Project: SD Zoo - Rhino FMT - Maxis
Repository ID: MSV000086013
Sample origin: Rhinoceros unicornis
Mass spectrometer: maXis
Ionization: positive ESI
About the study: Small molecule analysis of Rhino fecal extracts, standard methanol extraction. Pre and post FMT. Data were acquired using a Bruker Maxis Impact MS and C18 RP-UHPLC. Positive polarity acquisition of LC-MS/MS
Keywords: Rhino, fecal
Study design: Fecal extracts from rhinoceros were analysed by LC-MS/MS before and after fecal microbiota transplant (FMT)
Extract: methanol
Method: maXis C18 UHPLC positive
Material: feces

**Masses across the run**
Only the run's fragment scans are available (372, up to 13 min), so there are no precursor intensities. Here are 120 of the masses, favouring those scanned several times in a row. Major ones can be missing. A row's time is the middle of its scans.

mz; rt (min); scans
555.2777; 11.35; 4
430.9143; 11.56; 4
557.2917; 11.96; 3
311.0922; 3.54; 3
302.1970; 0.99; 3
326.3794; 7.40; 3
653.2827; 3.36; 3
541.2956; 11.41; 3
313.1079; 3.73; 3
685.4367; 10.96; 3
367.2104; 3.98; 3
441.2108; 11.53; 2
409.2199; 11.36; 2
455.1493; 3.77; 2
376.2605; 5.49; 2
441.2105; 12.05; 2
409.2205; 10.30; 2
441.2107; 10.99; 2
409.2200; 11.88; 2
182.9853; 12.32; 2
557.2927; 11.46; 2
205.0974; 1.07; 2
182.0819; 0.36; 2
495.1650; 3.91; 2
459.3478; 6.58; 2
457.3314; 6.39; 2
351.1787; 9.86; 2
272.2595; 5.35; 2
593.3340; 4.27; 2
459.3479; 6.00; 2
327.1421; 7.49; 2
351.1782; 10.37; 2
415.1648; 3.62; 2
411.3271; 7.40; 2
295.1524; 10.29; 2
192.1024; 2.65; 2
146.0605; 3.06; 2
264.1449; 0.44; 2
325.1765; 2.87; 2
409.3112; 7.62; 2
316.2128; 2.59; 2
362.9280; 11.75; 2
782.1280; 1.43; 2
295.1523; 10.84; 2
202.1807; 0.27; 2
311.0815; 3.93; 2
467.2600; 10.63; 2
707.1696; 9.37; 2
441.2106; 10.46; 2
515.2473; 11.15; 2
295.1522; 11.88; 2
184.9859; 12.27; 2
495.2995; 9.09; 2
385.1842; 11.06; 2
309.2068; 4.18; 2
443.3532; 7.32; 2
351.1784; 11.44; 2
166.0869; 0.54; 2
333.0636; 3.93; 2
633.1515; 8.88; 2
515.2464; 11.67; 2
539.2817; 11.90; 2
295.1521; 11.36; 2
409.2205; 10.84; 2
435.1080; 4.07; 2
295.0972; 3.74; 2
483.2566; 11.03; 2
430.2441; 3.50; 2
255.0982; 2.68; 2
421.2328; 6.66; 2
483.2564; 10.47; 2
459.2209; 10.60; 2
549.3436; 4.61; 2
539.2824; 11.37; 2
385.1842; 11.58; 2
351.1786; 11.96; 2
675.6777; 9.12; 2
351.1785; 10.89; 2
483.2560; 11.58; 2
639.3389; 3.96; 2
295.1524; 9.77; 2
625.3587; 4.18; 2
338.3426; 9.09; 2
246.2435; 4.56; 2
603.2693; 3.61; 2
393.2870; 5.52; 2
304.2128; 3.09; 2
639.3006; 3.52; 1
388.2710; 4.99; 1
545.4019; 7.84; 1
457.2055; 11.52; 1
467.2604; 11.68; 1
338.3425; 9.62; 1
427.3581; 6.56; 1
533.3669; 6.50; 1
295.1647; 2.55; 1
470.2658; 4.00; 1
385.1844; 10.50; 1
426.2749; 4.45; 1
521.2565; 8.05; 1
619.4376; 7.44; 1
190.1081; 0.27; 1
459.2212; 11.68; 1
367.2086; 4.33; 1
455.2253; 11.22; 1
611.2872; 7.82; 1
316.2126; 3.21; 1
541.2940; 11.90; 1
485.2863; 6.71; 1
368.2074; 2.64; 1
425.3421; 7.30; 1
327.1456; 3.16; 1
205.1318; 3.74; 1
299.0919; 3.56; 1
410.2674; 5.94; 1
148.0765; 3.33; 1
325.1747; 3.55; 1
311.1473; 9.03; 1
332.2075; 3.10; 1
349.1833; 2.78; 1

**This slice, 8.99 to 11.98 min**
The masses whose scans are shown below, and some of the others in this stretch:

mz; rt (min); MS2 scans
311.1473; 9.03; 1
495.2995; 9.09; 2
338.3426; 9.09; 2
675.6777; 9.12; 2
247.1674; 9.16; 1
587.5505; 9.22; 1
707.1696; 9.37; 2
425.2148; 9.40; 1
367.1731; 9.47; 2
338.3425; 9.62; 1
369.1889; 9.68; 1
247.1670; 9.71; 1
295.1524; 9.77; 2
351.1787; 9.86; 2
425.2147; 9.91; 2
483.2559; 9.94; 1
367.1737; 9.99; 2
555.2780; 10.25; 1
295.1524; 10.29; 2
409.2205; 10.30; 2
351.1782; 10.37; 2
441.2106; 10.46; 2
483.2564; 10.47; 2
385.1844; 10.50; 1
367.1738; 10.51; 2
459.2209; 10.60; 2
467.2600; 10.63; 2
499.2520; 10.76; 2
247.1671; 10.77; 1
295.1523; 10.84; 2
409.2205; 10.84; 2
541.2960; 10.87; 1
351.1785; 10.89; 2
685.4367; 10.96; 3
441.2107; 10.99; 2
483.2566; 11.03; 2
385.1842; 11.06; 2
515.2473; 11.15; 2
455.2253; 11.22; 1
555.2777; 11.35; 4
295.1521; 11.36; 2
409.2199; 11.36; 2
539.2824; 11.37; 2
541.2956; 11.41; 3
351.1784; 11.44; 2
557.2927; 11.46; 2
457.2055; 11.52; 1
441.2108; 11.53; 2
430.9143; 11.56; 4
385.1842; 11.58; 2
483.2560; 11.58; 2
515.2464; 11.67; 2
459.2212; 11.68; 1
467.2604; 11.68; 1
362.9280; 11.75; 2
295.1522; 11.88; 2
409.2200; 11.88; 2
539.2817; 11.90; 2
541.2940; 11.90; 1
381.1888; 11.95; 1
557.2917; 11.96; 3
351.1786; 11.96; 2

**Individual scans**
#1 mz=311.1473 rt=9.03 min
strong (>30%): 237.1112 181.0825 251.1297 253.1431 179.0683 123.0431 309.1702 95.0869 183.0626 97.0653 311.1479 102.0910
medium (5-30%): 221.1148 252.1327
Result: Tentative composition C14H24NaO6+. A better scan would help confirm this.
Peak formulas, by exact mass: 95.0869 C7H11+; 97.0653 C6H9O+; 179.0683 C8H12NaO3+; 181.0825 C8H14NaO3+; 183.0626 C7H12NaO4+; 221.1148 C11H18NaO3+; 251.1297 C14H19O4+; 311.1479 precursor

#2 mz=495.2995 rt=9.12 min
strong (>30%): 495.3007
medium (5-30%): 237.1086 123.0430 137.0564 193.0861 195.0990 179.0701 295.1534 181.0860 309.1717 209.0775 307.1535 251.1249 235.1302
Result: Tentative composition C29H45NaO3P+. This ion alone may not settle the call.

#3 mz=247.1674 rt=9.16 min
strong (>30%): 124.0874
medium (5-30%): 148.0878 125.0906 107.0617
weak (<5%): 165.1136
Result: Tentative composition C12H19N6+.
Peak formulas, by exact mass: 107.0617 C6H7N2+; 124.0874 C6H10N3+; 148.0878 C8H10N3+; 165.1136 C8H13N4+

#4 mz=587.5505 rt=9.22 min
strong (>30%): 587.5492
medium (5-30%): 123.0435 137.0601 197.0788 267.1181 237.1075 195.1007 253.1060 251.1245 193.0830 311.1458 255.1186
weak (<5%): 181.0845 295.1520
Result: Tentative composition C36H72N2NaO2+. This ion alone may not settle the call.

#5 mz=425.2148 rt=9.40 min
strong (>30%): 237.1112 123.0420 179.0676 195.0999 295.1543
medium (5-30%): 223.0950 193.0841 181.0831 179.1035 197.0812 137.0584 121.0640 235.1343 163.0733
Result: Likely formula C20H34O8 ([M+Na]+, ion C20H34NaO8+).
Peak formulas, by exact mass: 163.0733 C8H12NaO2+; 179.0676 C8H12NaO3+; 179.1035 C9H16NaO2+; 181.0831 C8H14NaO3+; 193.0841 C9H14NaO3+; 195.0999 C9H16NaO3+; 235.1343 C14H19O3+

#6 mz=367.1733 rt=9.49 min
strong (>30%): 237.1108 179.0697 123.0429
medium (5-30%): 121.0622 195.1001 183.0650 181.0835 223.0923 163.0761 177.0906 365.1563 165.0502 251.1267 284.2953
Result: Likely formula C17H28O7 ([M+Na]+, ion C17H28NaO7+). A better scan would help confirm this.
Peak formulas, by exact mass: 121.0622 C6H10NaO+; 163.0761 C10H11O2+; 181.0835 C8H14NaO3+; 223.0923 C10H16NaO4+

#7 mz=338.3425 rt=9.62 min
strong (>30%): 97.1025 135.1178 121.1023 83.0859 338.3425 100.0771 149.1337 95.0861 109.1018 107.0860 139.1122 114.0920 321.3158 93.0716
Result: Likely formula C22H43NO ([M+H]+, ion C22H44NO+). Likely class: Fatty Acyls.
Peak formulas, by exact mass: 83.0859 C6H11+; 93.0716 C7H9+; 95.0861 C7H11+; 97.1025 C7H13+; 100.0771 C5H10NO+; 107.0860 C8H11+; 109.1018 C8H13+; 114.0920 C6H12NO+; 121.1023 C9H13+; 135.1178 C10H15+; 139.1122 C9H15O+; 149.1337 C11H17+; 321.3158 C22H41O+; 338.3425 precursor

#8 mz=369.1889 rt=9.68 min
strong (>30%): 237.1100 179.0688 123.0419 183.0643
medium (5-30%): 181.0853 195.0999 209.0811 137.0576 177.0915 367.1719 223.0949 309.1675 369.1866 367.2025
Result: Tentative composition C17H30NaO7+. This ion alone may not settle the call.
Peak formulas, by exact mass: 137.0576 C6H10NaO2+; 177.0915 C11H13O2+; 179.0688 C8H12NaO3+; 195.0999 C9H16NaO3+; 209.0811 C9H14NaO4+; 223.0949 C10H16NaO4+; 309.1675 C15H26NaO5+; 369.1866 precursor

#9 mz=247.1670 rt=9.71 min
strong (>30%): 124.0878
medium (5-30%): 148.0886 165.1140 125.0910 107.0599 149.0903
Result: Tentative composition C12H19N6+.
Peak formulas, by exact mass: 107.0599 C6H7N2+; 124.0878 C6H10N3+; 148.0886 C8H10N3+; 165.1140 C8H13N4+

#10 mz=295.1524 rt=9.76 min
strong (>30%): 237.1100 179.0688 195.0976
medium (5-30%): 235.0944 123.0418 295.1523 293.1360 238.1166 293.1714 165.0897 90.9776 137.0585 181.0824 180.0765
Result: Tentative composition C14H24NaO5+.
Candidates for C14H24O5 [M+Na]+, with the chance of each: 1,2-bis[(4S)-2,2-dimethyl-1,3-dioxolan-4-yl]but-3-en-2-ol, C=CC(O)(CC1COC(C)(C)O1)C1COC(C)(C)O1: 0.16; not listed: 0.84
Peak formulas, by exact mass: 90.9776 C3NaO2+; 165.0897 C8H14NaO2+; 179.0688 C8H12NaO3+; 181.0824 C8H14NaO3+; 235.0944 C11H16NaO4+; 295.1523 precursor

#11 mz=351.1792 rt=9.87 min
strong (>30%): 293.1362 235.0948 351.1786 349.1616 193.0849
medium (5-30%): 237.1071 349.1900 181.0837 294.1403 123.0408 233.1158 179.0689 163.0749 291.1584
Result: Likely formula C17H28O6 ([M+Na]+, ion C17H28NaO6+).
Peak formulas, by exact mass: 181.0837 C8H14NaO3+; 235.0948 C11H16NaO4+; 291.1584 C15H24NaO4+; 351.1786 precursor

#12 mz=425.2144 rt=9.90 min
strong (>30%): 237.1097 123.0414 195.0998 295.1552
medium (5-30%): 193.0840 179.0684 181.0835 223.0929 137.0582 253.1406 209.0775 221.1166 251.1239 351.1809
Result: Likely formula C20H34O8 ([M+Na]+, ion C20H34NaO8+).
Peak formulas, by exact mass: 137.0582 C6H10NaO2+; 179.0684 C8H12NaO3+; 181.0835 C8H14NaO3+; 193.0840 C9H14NaO3+; 195.0998 C9H16NaO3+; 209.0775 C9H14NaO4+; 223.0929 C10H16NaO4+; 251.1239 C12H20NaO4+; 253.1406 C12H22NaO4+

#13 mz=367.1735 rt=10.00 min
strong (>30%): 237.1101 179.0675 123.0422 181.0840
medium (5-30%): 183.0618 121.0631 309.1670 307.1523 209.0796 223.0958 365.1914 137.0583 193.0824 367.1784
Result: Likely formula C17H28O7 ([M+Na]+, ion C17H28NaO7+). A better scan would help confirm this.
Peak formulas, by exact mass: 121.0631 C6H10NaO+; 137.0583 C6H10NaO2+; 179.0675 C8H12NaO3+; 181.0840 C8H14NaO3+; 183.0618 C7H12NaO4+; 193.0824 C9H14NaO3+; 307.1523 C15H24NaO5+; 309.1670 C15H26NaO5+; 367.1784 precursor

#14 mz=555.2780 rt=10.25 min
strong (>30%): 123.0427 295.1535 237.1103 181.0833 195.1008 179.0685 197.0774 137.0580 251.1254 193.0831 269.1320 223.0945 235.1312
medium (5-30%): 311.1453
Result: Candidate ion formulas, none certain: C26H44NaO11+, score 0.14. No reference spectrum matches.

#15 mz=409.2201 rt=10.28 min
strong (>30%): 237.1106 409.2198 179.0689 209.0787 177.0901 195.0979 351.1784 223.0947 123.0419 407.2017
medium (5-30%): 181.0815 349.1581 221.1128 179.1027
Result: Tentative composition C20H34NaO7+. A better scan would help confirm this.
Peak formulas, by exact mass: 195.0979 C9H16NaO3+; 209.0787 C9H14NaO4+; 409.2198 precursor

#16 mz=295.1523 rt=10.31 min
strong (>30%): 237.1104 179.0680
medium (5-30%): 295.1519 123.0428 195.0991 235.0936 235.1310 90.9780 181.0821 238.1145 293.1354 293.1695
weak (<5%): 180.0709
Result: Tentative composition C14H24NaO5+.
Candidates for C14H24O5 [M+Na]+, with the chance of each: 1,2-bis[(4S)-2,2-dimethyl-1,3-dioxolan-4-yl]but-3-en-2-ol, C=CC(O)(CC1COC(C)(C)O1)C1COC(C)(C)O1: 0.16; not listed: 0.84
Peak formulas, by exact mass: 90.9780 C3NaO2+; 179.0680 C8H12NaO3+; 181.0821 C8H14NaO3+; 195.0991 C9H16NaO3+; 235.0936 C11H16NaO4+; 235.1310 C12H20NaO3+; 295.1519 precursor

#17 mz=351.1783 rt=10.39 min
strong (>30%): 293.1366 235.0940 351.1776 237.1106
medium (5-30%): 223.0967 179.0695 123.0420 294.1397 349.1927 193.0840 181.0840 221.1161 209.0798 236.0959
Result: Likely formula C17H28O6 ([M+Na]+, ion C17H28NaO6+).
Peak formulas, by exact mass: 181.0840 C8H14NaO3+; 193.0840 C9H14NaO3+; 235.0940 C11H16NaO4+; 351.1776 precursor

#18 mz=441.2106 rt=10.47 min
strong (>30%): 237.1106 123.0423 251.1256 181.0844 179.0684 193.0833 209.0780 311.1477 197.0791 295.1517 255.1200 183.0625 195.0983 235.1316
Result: Likely formula C20H34O9 ([M+Na]+, ion C20H34NaO9+). A better scan would help confirm this.
Peak formulas, by exact mass: 179.0684 C8H12NaO3+; 181.0844 C8H14NaO3+; 183.0625 C7H12NaO4+; 193.0833 C9H14NaO3+; 195.0983 C9H16NaO3+; 197.0791 C8H14NaO4+; 209.0780 C9H14NaO4+; 251.1256 C12H20NaO4+; 255.1200 C11H20NaO5+; 295.1517 C14H24NaO5+

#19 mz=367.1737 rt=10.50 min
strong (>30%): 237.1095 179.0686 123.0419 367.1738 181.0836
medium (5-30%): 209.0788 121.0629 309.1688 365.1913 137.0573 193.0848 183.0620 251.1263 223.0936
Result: Likely formula C17H28O7 ([M+Na]+, ion C17H28NaO7+). A better scan would help confirm this.
Peak formulas, by exact mass: 121.0629 C6H10NaO+; 137.0573 C6H10NaO2+; 179.0686 C8H12NaO3+; 181.0836 C8H14NaO3+; 183.0620 C7H12NaO4+; 209.0788 C9H14NaO4+; 223.0936 C10H16NaO4+; 367.1738 precursor

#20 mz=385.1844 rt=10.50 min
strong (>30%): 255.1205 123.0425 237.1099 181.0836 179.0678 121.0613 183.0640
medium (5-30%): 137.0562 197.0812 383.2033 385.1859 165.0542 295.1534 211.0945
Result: Tentative composition C17H30NaO8+.
Peak formulas, by exact mass: 121.0613 C6H10NaO+; 137.0562 C6H10NaO2+; 179.0678 C8H12NaO3+; 181.0836 C8H14NaO3+; 211.0945 C9H16NaO4+; 255.1205 C11H20NaO5+; 385.1859 precursor

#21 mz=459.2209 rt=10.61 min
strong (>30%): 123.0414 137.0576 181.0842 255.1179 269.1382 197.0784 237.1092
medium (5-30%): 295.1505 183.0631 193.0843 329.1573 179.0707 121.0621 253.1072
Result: Tentative composition C20H36NaO10+. This ion alone may not settle the call.
Peak formulas, by exact mass: 121.0621 C6H10NaO+; 137.0576 C6H10NaO2+; 181.0842 C8H14NaO3+; 183.0631 C7H12NaO4+; 193.0843 C9H14NaO3+; 197.0784 C8H14NaO4+; 253.1072 C11H18NaO5+; 295.1505 C14H24NaO5+

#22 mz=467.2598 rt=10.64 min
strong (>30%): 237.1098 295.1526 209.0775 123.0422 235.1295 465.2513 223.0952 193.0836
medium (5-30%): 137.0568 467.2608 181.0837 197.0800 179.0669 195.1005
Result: No confident formula. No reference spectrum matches.

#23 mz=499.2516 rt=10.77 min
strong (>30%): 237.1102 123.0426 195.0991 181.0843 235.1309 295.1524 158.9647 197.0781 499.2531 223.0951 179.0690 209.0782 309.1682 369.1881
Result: Tentative composition C23H40NaO10+. A better scan would help confirm this.
Peak formulas, by exact mass: 181.0843 C8H14NaO3+; 195.0991 C9H16NaO3+; 197.0781 C8H14NaO4+; 209.0782 C9H14NaO4+; 235.1309 C12H20NaO3+; 499.2531 precursor

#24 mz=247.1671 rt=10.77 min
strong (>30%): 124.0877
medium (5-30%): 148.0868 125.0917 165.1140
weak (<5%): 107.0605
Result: Tentative composition C12H19N6+.
Peak formulas, by exact mass: 107.0605 C6H7N2+; 124.0877 C6H10N3+; 148.0868 C8H10N3+; 165.1140 C8H13N4+

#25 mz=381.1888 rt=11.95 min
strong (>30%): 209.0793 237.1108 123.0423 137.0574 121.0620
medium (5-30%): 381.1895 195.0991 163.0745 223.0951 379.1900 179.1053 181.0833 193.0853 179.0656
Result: Likely formula C18H30O7 ([M+Na]+, ion C18H30NaO7+).
Peak formulas, by exact mass: 121.0620 C6H10NaO+; 137.0574 C6H10NaO2+; 181.0833 C8H14NaO3+; 195.0991 C9H16NaO3+; 381.1895 precursor

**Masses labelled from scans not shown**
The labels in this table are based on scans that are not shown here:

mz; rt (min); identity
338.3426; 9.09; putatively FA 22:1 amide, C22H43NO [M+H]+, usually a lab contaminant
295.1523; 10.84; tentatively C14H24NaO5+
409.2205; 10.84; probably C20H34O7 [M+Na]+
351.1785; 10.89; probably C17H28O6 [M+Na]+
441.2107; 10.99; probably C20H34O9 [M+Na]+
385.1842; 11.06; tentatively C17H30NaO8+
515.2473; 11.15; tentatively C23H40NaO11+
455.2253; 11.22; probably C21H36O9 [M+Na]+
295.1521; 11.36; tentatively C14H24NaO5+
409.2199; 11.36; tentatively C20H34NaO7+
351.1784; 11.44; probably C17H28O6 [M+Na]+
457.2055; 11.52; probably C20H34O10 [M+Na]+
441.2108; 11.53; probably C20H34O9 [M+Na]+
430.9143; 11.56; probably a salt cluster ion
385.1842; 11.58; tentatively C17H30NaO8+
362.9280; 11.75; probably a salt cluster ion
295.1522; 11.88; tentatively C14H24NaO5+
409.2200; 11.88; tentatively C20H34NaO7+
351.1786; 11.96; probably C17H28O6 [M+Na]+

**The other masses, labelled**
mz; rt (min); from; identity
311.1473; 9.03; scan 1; tentatively C14H24NaO6+
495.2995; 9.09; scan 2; tentatively C29H45NaO3P+
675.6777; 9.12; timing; probably [2M+H]+ of the molecule that gives 338.3426 (putatively FA 22:1 amide), usually a lab contaminant
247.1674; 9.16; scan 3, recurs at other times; tentatively C12H19N6+ (perhaps background, or a peak's tail)
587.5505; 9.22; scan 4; tentatively C36H72N2NaO2+
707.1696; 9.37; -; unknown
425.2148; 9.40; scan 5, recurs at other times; probably C20H34O8 [M+Na]+ (perhaps background, or a peak's tail)
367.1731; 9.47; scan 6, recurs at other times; probably C17H28O7 [M+Na]+ (perhaps background, or a peak's tail)
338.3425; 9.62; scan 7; probably C22H43NO [M+H]+
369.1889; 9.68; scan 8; tentatively C17H30NaO7+
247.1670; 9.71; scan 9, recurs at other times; tentatively C12H19N6+ (perhaps background, or a peak's tail)
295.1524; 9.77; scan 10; tentatively C14H24NaO5+
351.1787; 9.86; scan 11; probably C17H28O6 [M+Na]+
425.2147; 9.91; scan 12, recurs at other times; probably C20H34O8 [M+Na]+ (perhaps background, or a peak's tail)
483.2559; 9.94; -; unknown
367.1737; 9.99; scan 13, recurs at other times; probably C17H28O7 [M+Na]+ (perhaps background, or a peak's tail)
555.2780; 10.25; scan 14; unknown
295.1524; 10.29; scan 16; tentatively C14H24NaO5+
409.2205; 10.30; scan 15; tentatively C20H34NaO7+
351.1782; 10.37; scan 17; probably C17H28O6 [M+Na]+
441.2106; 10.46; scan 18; probably C20H34O9 [M+Na]+
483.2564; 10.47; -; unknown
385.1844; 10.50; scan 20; tentatively C17H30NaO8+
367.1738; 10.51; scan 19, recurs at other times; probably C17H28O7 [M+Na]+ (perhaps background, or a peak's tail)
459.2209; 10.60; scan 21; tentatively C20H36NaO10+
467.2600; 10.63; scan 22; unknown
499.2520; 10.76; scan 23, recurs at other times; tentatively C23H40NaO10+ (perhaps background, or a peak's tail)
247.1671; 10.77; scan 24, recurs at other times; tentatively C12H19N6+ (perhaps background, or a peak's tail)
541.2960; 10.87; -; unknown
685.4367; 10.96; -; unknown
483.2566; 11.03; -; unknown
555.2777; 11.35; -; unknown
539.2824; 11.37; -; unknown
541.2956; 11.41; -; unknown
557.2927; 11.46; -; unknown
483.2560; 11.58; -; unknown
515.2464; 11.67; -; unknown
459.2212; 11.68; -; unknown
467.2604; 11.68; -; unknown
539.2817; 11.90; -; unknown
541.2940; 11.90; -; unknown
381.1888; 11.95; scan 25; probably C18H30O7 [M+Na]+
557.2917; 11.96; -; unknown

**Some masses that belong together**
- At 9.09 min, 2 masses probably come from one molecule, putatively FA 22:1 amide (C22H43NO), usually a lab contaminant: 338.3426 [M+H]+ and 675.6777 [2M+H]+.